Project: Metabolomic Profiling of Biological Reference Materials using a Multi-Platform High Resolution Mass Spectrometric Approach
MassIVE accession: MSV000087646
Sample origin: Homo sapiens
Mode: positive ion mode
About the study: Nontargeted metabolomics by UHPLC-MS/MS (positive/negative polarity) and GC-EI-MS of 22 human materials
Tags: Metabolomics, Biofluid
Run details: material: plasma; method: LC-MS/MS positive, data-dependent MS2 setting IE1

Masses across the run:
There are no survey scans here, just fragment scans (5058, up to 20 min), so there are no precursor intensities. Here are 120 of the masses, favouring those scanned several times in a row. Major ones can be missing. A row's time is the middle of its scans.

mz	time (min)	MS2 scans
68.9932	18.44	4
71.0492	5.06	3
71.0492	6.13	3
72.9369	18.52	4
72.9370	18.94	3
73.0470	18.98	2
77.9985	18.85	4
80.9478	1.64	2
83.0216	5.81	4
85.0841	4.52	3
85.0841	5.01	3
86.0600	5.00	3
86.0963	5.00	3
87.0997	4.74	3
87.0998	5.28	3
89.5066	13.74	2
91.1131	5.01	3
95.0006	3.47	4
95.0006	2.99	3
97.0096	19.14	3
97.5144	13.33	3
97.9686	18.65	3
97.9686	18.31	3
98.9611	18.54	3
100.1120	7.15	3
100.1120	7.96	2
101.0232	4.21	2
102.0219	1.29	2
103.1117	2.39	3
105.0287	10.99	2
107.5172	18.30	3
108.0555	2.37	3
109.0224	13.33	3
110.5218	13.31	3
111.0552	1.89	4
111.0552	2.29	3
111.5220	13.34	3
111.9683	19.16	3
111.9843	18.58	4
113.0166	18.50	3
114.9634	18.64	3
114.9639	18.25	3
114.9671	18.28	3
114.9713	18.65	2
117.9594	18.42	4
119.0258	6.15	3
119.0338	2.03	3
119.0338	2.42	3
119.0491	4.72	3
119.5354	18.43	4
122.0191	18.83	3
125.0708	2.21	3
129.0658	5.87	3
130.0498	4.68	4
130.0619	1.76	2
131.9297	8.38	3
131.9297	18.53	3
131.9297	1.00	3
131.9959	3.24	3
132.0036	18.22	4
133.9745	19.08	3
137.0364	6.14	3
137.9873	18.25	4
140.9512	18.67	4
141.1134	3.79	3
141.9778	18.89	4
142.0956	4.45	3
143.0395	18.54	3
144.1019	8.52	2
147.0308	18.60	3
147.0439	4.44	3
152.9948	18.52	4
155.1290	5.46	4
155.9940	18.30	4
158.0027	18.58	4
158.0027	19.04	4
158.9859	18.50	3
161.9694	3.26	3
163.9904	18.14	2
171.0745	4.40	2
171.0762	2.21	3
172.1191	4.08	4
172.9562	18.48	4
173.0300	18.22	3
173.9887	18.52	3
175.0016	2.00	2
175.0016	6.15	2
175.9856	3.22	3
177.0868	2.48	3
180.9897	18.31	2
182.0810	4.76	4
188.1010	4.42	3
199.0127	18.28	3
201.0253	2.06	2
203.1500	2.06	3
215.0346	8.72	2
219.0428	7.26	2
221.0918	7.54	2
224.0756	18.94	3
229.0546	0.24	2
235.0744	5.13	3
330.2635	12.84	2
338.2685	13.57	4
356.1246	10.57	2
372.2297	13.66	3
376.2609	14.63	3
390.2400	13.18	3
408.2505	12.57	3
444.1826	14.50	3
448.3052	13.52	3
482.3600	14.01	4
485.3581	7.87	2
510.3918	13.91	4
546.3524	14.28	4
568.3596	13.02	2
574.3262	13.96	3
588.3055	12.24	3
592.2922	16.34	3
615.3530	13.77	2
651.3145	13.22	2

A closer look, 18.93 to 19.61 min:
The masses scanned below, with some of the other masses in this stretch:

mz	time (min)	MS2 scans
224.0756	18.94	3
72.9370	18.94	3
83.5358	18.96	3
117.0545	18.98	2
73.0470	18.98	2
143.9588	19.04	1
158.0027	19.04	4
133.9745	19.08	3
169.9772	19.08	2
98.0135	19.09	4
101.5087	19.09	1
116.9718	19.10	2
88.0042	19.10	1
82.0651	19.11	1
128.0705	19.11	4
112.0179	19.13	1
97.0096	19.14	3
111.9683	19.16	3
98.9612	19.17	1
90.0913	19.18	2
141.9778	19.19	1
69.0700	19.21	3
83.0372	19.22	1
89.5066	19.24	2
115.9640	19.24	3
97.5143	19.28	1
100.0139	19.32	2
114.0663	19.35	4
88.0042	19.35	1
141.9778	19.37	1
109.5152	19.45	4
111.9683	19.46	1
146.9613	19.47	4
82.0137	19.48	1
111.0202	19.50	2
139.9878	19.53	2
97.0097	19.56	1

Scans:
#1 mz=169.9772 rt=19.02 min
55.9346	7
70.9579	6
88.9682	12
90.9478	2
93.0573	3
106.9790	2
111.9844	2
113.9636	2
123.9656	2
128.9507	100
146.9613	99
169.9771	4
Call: Likely inorganic or metal-containing ion.

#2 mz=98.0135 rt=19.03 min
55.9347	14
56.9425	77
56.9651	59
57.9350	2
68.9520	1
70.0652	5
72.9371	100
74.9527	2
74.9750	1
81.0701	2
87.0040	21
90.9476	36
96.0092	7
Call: Likely inorganic or metal-containing ion.

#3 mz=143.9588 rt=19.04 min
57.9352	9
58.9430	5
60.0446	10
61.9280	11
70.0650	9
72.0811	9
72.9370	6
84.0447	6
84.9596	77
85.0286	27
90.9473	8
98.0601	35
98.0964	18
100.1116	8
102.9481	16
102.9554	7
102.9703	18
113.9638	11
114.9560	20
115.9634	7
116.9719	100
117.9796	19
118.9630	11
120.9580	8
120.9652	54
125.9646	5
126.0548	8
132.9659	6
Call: Likely inorganic or metal-containing ion.

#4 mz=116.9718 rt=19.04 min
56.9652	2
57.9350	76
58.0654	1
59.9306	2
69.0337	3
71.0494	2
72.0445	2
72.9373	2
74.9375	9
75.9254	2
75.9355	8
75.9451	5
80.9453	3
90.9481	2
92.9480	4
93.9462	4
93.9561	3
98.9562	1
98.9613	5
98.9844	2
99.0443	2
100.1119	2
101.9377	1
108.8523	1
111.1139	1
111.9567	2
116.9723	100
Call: Likely inorganic or metal-containing ion.

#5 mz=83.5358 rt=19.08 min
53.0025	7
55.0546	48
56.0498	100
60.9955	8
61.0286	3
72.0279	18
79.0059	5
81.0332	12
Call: No confident match or formula.

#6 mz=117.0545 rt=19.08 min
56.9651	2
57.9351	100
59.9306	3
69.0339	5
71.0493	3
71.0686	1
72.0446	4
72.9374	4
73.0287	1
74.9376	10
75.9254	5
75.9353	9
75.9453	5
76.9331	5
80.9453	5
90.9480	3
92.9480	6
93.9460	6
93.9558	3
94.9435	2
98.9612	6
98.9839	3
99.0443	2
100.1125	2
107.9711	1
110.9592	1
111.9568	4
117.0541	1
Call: Likely formula C5H8O3 ([M+H]+, ion C5H9O3+).

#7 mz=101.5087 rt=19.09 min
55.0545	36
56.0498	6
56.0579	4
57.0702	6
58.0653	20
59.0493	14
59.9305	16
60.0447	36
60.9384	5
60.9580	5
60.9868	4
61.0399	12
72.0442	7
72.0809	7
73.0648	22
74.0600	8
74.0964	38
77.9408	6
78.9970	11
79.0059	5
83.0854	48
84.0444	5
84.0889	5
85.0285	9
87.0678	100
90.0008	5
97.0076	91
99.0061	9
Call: Unassigned.

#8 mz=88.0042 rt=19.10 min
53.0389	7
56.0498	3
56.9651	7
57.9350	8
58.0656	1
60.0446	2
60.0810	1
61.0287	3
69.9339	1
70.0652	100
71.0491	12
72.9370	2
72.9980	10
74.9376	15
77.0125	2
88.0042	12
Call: No annotation.

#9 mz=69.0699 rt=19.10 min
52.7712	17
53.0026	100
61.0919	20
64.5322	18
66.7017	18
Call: Tentative composition C5H9+. A better scan would help confirm this.

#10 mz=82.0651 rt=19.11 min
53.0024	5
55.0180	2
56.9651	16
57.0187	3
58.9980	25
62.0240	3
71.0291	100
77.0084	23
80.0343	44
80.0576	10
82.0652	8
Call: Composition C5H8N+; not identified further. Another ion of the same compound would help confirm this. Much of the strong signal is not assigned to this ion.

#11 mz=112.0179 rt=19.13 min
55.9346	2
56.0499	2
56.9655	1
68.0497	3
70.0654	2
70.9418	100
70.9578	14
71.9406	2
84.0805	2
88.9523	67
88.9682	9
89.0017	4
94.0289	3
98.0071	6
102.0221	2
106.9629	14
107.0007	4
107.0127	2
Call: Likely inorganic or metal-containing ion.

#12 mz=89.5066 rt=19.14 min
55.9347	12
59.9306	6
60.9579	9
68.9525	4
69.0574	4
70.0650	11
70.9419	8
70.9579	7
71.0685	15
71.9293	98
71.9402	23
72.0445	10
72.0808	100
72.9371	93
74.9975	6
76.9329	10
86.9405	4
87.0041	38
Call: Unknown.

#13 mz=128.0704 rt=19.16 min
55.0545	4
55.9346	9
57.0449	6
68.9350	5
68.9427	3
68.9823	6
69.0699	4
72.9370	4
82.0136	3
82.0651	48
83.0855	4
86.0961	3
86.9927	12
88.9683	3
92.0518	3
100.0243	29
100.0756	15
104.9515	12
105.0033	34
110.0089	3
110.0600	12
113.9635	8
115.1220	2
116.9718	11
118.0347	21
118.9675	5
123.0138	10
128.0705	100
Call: Composition C6H10NO2+; not identified further.

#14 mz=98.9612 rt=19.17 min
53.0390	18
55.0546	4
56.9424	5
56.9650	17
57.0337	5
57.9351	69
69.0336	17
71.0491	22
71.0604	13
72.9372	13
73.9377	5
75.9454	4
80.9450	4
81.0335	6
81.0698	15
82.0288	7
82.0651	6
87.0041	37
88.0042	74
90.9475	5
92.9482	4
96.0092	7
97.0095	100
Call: No confident match or formula.

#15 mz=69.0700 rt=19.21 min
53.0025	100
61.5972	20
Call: Tentative composition C5H9+. A better scan would help confirm this.

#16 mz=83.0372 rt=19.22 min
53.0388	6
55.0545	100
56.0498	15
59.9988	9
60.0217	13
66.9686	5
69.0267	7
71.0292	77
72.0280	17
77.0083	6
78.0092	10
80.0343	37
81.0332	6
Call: Small ions: 53.0388 C4H5+.

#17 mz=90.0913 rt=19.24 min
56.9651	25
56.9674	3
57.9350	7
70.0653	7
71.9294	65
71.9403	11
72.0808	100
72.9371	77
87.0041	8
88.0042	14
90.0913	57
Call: [M+H]+ of C4H11NO; best candidate, uncertain: Dimethylethanolamine, CN(C)CCO. Much of the strong signal is not assigned to this ion.

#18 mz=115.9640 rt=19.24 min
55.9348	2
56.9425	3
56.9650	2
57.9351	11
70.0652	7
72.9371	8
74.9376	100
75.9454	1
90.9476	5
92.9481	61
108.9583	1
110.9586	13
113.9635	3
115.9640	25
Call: Likely inorganic or metal-containing ion.

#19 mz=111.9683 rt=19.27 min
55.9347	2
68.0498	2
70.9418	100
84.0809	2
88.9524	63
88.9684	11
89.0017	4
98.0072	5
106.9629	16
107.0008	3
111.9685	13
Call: Likely inorganic or metal-containing ion.

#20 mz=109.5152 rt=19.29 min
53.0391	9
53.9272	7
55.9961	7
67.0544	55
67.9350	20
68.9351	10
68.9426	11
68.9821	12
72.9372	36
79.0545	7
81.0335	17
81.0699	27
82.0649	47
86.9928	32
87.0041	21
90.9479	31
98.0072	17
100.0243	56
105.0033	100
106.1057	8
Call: No annotation.

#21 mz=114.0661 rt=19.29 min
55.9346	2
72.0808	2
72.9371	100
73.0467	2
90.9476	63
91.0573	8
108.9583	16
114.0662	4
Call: Tentative composition C4H8N3O+. This spectrum alone may not be enough to confirm it. Much of the strong signal is not assigned to this ion.

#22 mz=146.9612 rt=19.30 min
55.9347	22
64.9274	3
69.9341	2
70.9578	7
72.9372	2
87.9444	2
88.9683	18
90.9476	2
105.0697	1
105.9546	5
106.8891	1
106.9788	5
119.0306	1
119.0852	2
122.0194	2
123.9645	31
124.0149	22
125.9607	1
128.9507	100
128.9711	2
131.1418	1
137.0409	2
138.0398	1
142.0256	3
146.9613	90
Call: Likely inorganic or metal-containing ion.

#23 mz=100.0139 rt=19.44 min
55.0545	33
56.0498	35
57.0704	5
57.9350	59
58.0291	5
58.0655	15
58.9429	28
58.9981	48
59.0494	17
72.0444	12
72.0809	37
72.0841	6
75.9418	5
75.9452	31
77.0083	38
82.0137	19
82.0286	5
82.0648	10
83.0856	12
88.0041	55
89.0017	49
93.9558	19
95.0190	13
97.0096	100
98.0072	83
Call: Unassigned.

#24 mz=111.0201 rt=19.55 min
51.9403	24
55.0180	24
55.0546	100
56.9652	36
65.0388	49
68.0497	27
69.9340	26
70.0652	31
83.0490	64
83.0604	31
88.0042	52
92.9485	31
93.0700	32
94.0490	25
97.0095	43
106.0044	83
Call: Small ions: 55.0180 C3H3O+.

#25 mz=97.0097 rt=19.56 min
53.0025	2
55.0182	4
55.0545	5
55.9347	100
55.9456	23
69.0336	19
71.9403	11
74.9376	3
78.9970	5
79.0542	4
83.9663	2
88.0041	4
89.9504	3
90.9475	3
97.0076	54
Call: Unassigned.

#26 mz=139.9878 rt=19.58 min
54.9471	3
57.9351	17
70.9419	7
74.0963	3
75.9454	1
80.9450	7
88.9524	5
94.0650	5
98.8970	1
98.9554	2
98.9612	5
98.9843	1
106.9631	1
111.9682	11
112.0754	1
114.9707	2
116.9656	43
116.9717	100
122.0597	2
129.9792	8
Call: Likely inorganic or metal-containing ion.

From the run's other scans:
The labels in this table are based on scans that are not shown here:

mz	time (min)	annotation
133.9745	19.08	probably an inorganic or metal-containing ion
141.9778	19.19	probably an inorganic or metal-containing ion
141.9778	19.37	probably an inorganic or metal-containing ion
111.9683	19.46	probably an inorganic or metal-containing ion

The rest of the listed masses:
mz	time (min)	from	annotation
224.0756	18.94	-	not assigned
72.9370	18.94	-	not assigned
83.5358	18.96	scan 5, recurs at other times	not assigned (perhaps background, or a peak's tail)
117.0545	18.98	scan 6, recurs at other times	probably C5H8O3 [M+H]+ (perhaps background, or a peak's tail)
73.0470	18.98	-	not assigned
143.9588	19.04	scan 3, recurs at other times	probably an inorganic or metal-containing ion (perhaps background, or a peak's tail)
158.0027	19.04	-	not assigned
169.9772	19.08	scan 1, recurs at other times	probably an inorganic or metal-containing ion (perhaps background, or a peak's tail)
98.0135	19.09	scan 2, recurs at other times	probably an inorganic or metal-containing ion (perhaps background, or a peak's tail)
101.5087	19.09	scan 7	not assigned
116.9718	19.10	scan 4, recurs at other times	probably an inorganic or metal-containing ion (perhaps background, or a peak's tail)
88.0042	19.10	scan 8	not assigned
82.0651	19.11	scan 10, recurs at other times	probably C5H8N+ (the spectrum may be mixed) (perhaps background, or a peak's tail)
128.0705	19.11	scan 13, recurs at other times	probably C6H10NO2+ (perhaps background, or a peak's tail)
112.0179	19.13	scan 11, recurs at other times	probably an inorganic or metal-containing ion (perhaps background, or a peak's tail)
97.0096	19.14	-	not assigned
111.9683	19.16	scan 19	probably an inorganic or metal-containing ion
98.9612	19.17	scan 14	not assigned
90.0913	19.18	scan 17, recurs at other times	tentatively Dimethylethanolamine, C4H11NO [M+H]+ (the spectrum may be mixed) (perhaps background, or a peak's tail)
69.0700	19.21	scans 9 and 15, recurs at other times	tentatively C5H9+ (perhaps background, or a peak's tail)
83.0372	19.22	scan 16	not assigned
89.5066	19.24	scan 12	not assigned
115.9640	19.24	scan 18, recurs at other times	probably an inorganic or metal-containing ion (perhaps background, or a peak's tail)
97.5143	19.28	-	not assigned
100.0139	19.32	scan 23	not assigned
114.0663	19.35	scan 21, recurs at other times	tentatively C4H8N3O+ (the spectrum may be mixed) (perhaps background, or a peak's tail)
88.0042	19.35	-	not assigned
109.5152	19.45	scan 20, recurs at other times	not assigned (perhaps background, or a peak's tail)
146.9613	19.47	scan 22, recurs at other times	probably an inorganic or metal-containing ion (perhaps background, or a peak's tail)
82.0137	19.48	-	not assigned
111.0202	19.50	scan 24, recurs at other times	not assigned (perhaps background, or a peak's tail)
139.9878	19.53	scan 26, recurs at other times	probably an inorganic or metal-containing ion (perhaps background, or a peak's tail)
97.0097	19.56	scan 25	not assigned